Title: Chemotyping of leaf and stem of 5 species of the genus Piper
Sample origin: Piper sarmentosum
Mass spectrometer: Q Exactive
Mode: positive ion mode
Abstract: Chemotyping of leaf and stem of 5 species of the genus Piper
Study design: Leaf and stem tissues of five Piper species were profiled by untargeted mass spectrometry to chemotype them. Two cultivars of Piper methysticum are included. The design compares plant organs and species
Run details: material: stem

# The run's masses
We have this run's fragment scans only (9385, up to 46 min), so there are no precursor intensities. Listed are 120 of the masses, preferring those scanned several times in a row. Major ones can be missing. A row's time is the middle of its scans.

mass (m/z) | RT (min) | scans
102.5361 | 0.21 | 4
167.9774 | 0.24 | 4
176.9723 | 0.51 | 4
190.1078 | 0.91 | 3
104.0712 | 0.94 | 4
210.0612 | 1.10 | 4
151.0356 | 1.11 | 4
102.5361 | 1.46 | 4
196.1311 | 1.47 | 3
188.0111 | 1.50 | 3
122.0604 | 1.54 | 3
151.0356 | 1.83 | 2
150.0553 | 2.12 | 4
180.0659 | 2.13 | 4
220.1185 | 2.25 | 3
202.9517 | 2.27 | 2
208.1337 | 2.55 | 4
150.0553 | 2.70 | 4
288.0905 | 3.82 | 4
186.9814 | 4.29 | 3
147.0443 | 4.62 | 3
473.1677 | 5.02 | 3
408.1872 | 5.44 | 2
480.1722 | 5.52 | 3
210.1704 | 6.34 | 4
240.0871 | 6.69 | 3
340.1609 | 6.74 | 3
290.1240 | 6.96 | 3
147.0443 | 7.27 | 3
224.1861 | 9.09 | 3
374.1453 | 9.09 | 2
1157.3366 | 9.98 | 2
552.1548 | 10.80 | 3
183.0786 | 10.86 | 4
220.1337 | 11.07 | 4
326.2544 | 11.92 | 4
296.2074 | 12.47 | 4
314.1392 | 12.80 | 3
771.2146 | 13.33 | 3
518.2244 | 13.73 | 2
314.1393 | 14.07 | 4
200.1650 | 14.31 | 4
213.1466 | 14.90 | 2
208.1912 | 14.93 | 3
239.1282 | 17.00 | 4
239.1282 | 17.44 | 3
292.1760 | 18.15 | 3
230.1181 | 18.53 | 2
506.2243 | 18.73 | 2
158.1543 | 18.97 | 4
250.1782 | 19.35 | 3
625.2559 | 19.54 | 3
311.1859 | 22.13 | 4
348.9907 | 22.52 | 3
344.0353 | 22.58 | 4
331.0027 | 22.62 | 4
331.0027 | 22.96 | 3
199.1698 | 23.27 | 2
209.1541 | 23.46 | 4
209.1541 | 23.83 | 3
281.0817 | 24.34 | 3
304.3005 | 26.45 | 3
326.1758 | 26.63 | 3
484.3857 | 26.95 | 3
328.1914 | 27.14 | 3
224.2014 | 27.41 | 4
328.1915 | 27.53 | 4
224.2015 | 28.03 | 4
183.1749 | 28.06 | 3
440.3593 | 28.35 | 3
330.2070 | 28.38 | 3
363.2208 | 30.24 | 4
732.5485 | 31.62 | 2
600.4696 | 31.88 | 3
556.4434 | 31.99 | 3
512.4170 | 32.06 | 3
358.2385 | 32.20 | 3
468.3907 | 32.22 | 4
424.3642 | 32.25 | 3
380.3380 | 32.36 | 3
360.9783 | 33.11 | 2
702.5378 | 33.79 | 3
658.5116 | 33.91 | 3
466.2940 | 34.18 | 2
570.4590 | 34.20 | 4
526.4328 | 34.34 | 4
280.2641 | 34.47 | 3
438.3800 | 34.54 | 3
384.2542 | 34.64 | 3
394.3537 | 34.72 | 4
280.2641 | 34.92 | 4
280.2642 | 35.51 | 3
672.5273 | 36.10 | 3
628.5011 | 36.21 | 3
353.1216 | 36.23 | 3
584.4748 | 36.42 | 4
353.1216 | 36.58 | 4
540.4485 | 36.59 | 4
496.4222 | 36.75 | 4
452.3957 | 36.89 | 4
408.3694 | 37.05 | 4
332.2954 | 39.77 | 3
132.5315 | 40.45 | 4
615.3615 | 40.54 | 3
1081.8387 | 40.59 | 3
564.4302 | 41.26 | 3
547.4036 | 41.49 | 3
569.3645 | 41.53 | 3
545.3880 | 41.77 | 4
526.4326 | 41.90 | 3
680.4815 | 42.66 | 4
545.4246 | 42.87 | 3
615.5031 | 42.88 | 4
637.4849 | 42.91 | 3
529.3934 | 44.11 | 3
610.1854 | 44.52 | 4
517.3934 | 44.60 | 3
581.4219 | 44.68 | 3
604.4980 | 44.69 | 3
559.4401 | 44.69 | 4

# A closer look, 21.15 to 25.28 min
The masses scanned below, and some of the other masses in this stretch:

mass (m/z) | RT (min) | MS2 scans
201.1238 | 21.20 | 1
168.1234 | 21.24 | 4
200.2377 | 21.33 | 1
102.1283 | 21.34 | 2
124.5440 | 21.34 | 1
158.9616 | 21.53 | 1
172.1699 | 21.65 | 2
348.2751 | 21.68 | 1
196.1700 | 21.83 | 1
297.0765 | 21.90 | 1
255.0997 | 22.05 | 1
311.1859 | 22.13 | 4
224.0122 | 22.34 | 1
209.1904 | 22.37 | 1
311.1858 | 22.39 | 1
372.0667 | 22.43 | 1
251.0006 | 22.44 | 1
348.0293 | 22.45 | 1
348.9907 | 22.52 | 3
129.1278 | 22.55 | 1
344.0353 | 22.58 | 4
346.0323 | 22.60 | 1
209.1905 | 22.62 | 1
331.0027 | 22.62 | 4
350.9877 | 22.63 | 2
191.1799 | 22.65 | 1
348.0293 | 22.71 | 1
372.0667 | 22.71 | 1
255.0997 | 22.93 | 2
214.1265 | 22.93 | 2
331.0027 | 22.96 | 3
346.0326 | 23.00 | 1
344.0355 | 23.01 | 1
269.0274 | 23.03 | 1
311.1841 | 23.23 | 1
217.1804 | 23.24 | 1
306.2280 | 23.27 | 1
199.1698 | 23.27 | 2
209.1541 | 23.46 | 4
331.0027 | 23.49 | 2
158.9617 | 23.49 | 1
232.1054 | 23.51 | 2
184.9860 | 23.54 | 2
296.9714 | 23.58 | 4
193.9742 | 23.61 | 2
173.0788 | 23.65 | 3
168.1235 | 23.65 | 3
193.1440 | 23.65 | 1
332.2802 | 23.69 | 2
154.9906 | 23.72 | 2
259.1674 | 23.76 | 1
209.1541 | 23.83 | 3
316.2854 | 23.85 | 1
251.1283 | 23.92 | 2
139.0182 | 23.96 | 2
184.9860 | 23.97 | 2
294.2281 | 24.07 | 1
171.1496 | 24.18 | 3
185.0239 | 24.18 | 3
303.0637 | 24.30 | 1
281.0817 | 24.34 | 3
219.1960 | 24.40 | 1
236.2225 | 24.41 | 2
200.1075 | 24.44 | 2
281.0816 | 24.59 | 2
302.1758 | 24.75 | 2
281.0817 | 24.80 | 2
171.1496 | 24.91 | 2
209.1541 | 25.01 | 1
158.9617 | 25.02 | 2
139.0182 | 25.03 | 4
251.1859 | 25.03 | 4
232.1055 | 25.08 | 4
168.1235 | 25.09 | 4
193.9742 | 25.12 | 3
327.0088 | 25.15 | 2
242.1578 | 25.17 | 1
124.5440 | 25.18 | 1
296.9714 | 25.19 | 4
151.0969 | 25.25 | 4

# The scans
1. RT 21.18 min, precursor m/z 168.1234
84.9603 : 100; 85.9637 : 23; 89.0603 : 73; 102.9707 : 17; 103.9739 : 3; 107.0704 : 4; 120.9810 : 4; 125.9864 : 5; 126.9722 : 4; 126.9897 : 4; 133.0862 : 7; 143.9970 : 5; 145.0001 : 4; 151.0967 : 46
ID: C6H18NO4+; most likely C6H14O4 as [M+NH4]+. No structure assigned. Much of the strong signal is not assigned to this ion.

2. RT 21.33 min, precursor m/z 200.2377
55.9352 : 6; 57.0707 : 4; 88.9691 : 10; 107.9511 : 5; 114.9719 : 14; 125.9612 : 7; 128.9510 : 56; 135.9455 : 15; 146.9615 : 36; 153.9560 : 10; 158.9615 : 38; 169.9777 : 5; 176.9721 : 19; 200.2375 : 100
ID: Best ion formula, uncertain: C13H30N+. This spectrum alone may not be enough to confirm it. Much of the strong signal is not assigned to this ion.

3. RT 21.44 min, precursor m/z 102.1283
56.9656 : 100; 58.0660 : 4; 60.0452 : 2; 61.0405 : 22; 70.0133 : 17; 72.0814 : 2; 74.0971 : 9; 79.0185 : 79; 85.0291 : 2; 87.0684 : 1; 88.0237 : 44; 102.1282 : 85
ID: Best ion formula, uncertain: C6H16N+. This spectrum alone may not be enough to confirm it. Much of the strong signal is not assigned to this ion.

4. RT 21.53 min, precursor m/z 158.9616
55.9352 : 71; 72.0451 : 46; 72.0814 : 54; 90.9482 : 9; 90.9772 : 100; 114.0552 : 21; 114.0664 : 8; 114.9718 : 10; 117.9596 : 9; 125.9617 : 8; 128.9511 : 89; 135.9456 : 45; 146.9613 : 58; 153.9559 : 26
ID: Likely salt cluster ion.

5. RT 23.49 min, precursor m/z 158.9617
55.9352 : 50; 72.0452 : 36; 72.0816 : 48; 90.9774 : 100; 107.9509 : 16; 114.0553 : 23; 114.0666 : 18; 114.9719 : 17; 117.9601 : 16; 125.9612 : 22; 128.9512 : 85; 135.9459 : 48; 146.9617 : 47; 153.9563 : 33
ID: Likely salt cluster ion.

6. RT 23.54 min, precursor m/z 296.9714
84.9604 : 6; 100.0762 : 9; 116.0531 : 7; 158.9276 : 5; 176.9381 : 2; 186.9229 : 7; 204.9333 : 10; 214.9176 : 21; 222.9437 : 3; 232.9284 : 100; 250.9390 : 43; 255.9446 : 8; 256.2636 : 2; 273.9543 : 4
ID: Likely inorganic or metal-containing ion.

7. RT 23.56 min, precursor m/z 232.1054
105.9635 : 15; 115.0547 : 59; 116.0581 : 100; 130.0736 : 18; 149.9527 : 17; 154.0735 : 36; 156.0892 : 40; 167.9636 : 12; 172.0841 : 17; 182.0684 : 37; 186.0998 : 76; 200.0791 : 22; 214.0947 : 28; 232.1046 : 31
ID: Ion formula C14H15O3+; adduct and structure open. The selected precursor is its M+1 isotope peak.

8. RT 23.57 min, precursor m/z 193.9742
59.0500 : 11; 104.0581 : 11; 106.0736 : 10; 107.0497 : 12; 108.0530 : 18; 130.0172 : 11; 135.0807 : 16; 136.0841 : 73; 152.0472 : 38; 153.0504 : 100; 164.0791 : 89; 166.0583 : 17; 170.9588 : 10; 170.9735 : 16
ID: Unknown.

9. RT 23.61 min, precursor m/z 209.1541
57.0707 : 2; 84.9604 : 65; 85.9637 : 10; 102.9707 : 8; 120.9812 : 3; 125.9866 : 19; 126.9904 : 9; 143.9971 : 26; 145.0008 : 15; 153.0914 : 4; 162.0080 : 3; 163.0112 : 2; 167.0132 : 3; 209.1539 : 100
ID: Best ion formula, uncertain: C13H21O2+. This spectrum alone may not be enough to confirm it. Much of the strong signal is not assigned to this ion.

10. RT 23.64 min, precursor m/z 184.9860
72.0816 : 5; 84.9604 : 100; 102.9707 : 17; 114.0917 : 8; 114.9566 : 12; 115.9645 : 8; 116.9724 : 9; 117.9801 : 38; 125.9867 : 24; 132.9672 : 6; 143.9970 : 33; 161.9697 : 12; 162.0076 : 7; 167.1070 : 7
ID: Likely inorganic or metal-containing ion.

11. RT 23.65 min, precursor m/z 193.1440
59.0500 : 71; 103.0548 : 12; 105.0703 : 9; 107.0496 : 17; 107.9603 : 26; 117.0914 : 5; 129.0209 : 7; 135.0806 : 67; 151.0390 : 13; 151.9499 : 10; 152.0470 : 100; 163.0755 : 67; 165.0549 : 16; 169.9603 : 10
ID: Best ion formula, uncertain: C9H21O4+. This spectrum alone may not be enough to confirm it. Much of the strong signal is not assigned to this ion.

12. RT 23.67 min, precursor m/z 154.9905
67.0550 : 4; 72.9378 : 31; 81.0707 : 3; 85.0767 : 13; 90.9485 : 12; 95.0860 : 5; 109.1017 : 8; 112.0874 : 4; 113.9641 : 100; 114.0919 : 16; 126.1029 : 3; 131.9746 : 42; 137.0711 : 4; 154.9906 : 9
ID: Probably not a sample metabolite as such: iron adduct ion, FeC4H7N2O+.

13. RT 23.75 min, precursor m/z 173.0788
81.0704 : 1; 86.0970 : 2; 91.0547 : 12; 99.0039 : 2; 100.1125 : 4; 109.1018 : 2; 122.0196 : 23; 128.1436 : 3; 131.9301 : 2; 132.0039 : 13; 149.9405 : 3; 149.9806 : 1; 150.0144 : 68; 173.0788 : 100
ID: Ion formula C6H14NaO4+; adduct and structure open. Another ion of the same compound would help confirm this. Much of the strong signal is not assigned to this ion.

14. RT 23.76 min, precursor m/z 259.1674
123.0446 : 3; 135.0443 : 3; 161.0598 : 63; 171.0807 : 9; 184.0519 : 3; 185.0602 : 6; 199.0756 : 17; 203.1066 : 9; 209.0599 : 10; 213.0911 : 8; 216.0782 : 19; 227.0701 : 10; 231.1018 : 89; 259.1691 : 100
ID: Best ion formula, uncertain: C15H24NaO2+. Another ion of the same compound would help confirm this.

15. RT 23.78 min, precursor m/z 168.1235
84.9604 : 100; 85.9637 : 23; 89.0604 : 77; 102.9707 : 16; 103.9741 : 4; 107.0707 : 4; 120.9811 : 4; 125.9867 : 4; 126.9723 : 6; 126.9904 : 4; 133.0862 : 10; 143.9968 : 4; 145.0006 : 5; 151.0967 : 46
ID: C6H18NO4+; most likely C6H14O4 as [M+NH4]+. No structure assigned. Much of the strong signal is not assigned to this ion.

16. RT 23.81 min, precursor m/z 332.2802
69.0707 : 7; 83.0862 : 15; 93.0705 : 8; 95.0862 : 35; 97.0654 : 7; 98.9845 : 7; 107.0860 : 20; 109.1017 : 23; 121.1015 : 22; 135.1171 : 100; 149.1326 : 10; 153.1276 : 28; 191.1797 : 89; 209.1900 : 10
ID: C18H38NO4+; most likely C18H34O4 as [M+NH4]+. No structure assigned.
Possible structures for C18H34O4 [M+NH4]+ (probability):
CC(C)CC(C)(C#CC(C)(CC(C)C)OCCO)OCCO (29%)
not listed (71%)
Fragment ions:
153.1276 C10H17O+
149.1326 C11H17+
135.1171 C10H15+
121.1015 C9H13+
109.1017 C8H13+
107.0860 C8H11+
97.0654 C6H9O+
95.0862 C7H11+
93.0705 C7H9+
83.0862 C6H11+
69.0707 C5H9+

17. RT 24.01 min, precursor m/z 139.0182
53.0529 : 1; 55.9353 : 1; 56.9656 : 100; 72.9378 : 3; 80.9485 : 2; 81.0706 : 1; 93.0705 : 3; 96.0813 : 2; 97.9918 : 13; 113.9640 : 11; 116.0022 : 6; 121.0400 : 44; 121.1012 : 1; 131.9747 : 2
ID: Probably not a sample metabolite as such: calcium adduct ion, CaC4H7N2O+.

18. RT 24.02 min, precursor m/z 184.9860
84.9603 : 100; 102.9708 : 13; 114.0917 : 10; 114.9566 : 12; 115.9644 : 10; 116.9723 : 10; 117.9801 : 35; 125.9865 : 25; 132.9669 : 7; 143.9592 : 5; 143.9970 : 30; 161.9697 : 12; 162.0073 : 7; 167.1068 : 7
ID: Likely inorganic or metal-containing ion.

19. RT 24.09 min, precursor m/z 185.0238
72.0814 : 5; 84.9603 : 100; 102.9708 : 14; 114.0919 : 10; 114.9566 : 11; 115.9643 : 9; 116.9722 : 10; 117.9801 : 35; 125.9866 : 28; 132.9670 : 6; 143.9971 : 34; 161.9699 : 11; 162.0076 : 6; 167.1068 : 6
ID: Likely inorganic or metal-containing ion.

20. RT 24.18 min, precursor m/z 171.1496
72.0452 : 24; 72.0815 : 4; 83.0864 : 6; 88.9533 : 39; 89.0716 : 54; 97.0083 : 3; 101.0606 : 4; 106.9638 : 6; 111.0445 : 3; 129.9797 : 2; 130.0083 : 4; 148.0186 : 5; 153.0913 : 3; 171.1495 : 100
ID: Tentatively 3-Cyclohexyl-1,1-dimethylurea, CN(C)C(=O)NC1CCCCC1 (C9H18N2O, [M+H]+).
Possible structures for C9H18N2O [M+H]+ (probability):
3-Cyclohexyl-1,1-dimethylurea, CN(C)C(=O)NC1CCCCC1 (52%)
not listed (48%)
Fragment ions:
171.1495 C9H19N2O+ precursor
89.0716 C3H9N2O+
83.0864 C6H11+
72.0815 C4H10N+
72.0452 C3H6NO+

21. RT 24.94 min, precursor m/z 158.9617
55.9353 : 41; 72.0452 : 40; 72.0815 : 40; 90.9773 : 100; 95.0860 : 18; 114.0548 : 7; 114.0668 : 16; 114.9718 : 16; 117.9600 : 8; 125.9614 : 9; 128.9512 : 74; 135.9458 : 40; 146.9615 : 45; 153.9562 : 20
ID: Likely salt cluster ion.

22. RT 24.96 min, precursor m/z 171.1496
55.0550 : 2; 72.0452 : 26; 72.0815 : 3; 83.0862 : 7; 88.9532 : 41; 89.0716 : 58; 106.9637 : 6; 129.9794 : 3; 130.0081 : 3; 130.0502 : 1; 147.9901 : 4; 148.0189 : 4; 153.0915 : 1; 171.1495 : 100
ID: Tentatively 3-Cyclohexyl-1,1-dimethylurea, CN(C)C(=O)NC1CCCCC1 (C9H18N2O, [M+H]+).
Possible structures for C9H18N2O [M+H]+ (probability):
3-Cyclohexyl-1,1-dimethylurea, CN(C)C(=O)NC1CCCCC1 (52%)
not listed (48%)
Fragment ions:
171.1495 C9H19N2O+ precursor
89.0716 C3H9N2O+
83.0862 C6H11+
72.0815 C4H10N+
72.0452 C3H6NO+
55.0550 C4H7+

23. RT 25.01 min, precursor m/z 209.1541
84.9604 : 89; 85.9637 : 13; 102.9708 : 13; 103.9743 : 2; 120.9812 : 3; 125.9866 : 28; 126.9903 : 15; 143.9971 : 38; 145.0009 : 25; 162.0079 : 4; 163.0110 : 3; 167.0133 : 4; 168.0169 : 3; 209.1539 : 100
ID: Best ion formula, uncertain: C13H21O2+. This spectrum alone may not be enough to confirm it. Much of the strong signal is not assigned to this ion.

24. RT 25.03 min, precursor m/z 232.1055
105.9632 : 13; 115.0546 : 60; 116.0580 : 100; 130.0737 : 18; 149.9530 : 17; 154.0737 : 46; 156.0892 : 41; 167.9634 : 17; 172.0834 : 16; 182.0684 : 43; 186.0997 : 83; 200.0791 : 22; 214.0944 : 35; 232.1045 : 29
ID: Ion formula C14H15O3+; adduct and structure open. The selected precursor is its M+1 isotope peak.

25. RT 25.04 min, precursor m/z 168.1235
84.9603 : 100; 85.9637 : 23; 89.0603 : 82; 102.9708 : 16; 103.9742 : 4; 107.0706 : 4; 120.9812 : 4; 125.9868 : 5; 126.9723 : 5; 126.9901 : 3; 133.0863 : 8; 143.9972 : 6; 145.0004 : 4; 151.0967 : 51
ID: C6H18NO4+; most likely C6H14O4 as [M+NH4]+. No structure assigned. Much of the strong signal is not assigned to this ion.

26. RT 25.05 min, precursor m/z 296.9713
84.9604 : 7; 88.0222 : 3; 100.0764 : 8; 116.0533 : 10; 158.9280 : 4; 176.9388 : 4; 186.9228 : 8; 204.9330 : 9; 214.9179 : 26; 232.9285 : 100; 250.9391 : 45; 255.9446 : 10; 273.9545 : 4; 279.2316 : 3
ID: Likely inorganic or metal-containing ion.

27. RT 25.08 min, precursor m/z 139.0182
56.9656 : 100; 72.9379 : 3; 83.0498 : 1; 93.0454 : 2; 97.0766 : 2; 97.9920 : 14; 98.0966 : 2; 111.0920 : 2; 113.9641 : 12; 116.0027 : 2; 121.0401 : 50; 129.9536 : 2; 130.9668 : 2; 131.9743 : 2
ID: Probably not a sample metabolite as such: calcium adduct ion, CaC4H7N2O+.

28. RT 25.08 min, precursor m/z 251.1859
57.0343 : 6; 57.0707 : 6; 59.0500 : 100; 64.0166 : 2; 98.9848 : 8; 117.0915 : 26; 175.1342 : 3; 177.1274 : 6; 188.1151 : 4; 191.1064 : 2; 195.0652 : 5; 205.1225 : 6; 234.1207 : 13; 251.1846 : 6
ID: [M+H]+ of C12H26O5; a weak lead is Tetrapropylene glycol, CC(O)COC(C)COC(C)COC(C)CO or something close to it. Class: Organooxygen compounds.
Possible structures for C12H26O5 [M+H]+ (probability):
Tetrapropylene glycol, CC(O)COC(C)COC(C)COC(C)CO (47%)
CC(O)COCC(C)OC(C)COCC(C)O (7%)
1-[2-[2-(2-hydroxypropoxy)propoxy]propoxy]propan-2-ol, CC(O)COCC(C)OCC(C)OCC(C)O (6%)
3-[3-[3-(3-hydroxypropoxy)propoxy]propoxy]propan-1-ol, OCCCOCCCOCCCOCCCO (4%)
not listed (36%)
Fragment ions:
251.1846 C12H27O5+ precursor
117.0915 C6H13O2+
59.0500 C3H7O+
57.0707 C4H9+
57.0343 C3H5O+

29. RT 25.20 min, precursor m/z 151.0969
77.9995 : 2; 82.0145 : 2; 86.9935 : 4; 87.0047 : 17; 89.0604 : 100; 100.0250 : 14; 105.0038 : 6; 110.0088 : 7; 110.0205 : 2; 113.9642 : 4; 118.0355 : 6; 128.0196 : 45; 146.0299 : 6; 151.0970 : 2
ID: [M+H]+ of C6H14O4, probably Triethylene glycol, OCCOCCOCCO. Class: Organooxygen compounds.
Possible structures for C6H14O4 [M+H]+ (probability):
Triethylene glycol, OCCOCCOCCO (80%)
not listed (20%)
Fragment ions:
151.0970 C6H15O4+ precursor
89.0604 C4H9O2+ (piece *CCOCCO)

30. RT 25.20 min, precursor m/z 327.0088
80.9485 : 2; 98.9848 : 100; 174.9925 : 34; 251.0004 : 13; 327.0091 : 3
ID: Best ion formula, uncertain: C9H19Cl3O4P+.

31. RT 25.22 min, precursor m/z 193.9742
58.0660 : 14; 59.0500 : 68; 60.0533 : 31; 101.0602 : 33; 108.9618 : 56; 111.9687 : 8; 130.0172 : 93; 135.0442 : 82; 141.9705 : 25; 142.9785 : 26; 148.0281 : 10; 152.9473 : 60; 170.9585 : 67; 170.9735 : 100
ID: No confident match or formula.

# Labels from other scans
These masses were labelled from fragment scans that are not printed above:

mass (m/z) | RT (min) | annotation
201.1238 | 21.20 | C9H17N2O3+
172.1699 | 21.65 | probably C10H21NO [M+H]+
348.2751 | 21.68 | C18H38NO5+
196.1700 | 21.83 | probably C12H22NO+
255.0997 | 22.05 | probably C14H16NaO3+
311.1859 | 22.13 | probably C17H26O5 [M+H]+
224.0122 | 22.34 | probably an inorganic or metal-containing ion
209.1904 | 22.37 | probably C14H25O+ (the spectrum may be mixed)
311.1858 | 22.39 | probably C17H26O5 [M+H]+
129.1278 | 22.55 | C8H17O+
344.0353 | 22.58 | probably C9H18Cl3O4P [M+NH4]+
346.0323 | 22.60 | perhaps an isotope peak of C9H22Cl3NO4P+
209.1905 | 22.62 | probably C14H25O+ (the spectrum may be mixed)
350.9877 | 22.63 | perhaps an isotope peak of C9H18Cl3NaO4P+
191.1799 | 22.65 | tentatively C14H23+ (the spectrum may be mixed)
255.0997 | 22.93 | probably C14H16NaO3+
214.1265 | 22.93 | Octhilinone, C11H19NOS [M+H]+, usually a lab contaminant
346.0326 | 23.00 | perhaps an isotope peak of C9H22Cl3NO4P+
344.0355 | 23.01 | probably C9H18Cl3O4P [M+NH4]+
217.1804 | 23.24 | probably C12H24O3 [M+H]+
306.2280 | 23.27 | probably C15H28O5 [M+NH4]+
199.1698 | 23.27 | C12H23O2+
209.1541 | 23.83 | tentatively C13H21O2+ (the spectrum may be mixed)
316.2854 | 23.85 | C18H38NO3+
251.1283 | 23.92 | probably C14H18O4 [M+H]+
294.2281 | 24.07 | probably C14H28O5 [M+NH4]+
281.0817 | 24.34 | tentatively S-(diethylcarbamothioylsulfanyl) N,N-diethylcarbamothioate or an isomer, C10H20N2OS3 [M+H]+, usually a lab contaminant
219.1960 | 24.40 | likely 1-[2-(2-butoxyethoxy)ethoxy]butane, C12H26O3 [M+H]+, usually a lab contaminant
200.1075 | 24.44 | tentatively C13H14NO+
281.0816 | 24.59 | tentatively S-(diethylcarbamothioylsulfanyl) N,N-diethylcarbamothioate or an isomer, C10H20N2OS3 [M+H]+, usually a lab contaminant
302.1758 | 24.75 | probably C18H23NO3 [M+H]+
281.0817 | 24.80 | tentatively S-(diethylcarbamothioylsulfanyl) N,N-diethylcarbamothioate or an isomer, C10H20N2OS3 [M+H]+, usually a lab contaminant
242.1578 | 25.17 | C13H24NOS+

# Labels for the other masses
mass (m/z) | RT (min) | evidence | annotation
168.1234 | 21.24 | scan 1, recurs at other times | probably C6H14O4 [M+NH4]+ (the spectrum may be mixed) (perhaps background, or a peak's tail)
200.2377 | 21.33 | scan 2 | tentatively C13H30N+ (the spectrum may be mixed)
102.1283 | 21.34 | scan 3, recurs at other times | tentatively C6H16N+ (the spectrum may be mixed) (perhaps background, or a peak's tail)
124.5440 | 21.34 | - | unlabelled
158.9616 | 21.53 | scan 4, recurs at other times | probably a salt cluster ion (perhaps background, or a peak's tail)
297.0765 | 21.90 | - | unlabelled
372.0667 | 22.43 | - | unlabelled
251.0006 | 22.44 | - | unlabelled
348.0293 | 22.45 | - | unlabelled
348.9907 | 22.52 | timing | probably [M+Na]+ of the molecule that gives 344.0353 (C9H18Cl3O4P)
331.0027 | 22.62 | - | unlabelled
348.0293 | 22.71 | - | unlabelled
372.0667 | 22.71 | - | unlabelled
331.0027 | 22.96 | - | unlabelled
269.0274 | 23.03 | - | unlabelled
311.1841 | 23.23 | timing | probably [M+Na]+ of the molecule that gives 306.2280 (C15H28O5)
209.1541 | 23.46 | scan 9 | tentatively C13H21O2+ (the spectrum may be mixed)
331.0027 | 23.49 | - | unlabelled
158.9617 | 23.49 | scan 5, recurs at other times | probably a salt cluster ion (perhaps background, or a peak's tail)
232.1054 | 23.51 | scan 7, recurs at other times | perhaps an isotope peak of C14H15O3+ (perhaps background, or a peak's tail)
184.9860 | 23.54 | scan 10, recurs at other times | probably an inorganic or metal-containing ion (perhaps background, or a peak's tail)
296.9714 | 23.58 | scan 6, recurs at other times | probably an inorganic or metal-containing ion (perhaps background, or a peak's tail)
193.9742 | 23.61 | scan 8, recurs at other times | unlabelled (perhaps background, or a peak's tail)
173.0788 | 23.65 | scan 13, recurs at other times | probably C6H14NaO4+ (the spectrum may be mixed) (perhaps background, or a peak's tail)
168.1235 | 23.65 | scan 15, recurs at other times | probably C6H14O4 [M+NH4]+ (the spectrum may be mixed) (perhaps background, or a peak's tail)
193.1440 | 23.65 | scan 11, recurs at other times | tentatively C9H21O4+ (the spectrum may be mixed) (perhaps background, or a peak's tail)
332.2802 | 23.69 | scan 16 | probably C18H34O4 [M+NH4]+
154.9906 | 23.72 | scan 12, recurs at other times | probably an iron adduct ion (perhaps background, or a peak's tail)
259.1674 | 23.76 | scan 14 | tentatively C15H24NaO2+
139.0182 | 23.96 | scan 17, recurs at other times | probably a calcium adduct ion (perhaps background, or a peak's tail)
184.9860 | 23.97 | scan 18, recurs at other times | probably an inorganic or metal-containing ion (perhaps background, or a peak's tail)
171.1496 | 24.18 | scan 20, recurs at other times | tentatively 3-Cyclohexyl-1,1-dimethylurea, C9H18N2O [M+H]+ (perhaps background, or a peak's tail)
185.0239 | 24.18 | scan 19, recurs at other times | probably an inorganic or metal-containing ion (perhaps background, or a peak's tail)
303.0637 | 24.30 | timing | probably [M+Na]+ of the molecule that gives 281.0817 (C10H20N2OS3), usually a lab contaminant
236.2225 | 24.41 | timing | probably [M+NH4]+ of the molecule that gives 219.1960 (likely 1-[2-(2-butoxyethoxy)ethoxy]butane), usually a lab contaminant
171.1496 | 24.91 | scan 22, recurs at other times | tentatively 3-Cyclohexyl-1,1-dimethylurea, C9H18N2O [M+H]+ (perhaps background, or a peak's tail)
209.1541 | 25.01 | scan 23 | tentatively C13H21O2+ (the spectrum may be mixed)
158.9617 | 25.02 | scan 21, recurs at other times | probably a salt cluster ion (perhaps background, or a peak's tail)
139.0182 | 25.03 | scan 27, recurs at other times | probably a calcium adduct ion (perhaps background, or a peak's tail)
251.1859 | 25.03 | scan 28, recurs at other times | tentatively Tetrapropylene glycol or an isomer, C12H26O5 [M+H]+, usually a lab contaminant (perhaps background, or a peak's tail)
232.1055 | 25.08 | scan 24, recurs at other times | perhaps an isotope peak of C14H15O3+ (perhaps background, or a peak's tail)
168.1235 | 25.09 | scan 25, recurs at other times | probably C6H14O4 [M+NH4]+ (the spectrum may be mixed) (perhaps background, or a peak's tail)
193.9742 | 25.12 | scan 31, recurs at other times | unlabelled (perhaps background, or a peak's tail)
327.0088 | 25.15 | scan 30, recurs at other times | tentatively C9H19Cl3O4P+ (perhaps background, or a peak's tail)
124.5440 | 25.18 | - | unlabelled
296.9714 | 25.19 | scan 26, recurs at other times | probably an inorganic or metal-containing ion (perhaps background, or a peak's tail)
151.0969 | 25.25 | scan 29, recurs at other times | likely Triethylene glycol, C6H14O4 [M+H]+, usually a lab contaminant (perhaps background, or a peak's tail)

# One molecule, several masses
- At 22.58 min, 2 masses probably come from one molecule, C9H18Cl3O4P: 344.0353 [M+NH4]+ and 348.9907 [M+Na]+.
- At 23.27 min, 2 masses probably come from one molecule, C15H28O5: 306.2280 [M+NH4]+ and 311.1841 [M+Na]+.
- At 24.34 min, 2 masses probably come from one molecule, tentatively S-(diethylcarbamothioylsulfanyl) N,N-diethylcarbamothioate or an isomer (C10H20N2OS3), usually a lab contaminant: 281.0817 [M+H]+ and 303.0637 [M+Na]+.
- At 24.40 min, 2 masses probably come from one molecule, likely 1-[2-(2-butoxyethoxy)ethoxy]butane (C12H26O3), usually a lab contaminant: 219.1960 [M+H]+ and 236.2225 [M+NH4]+.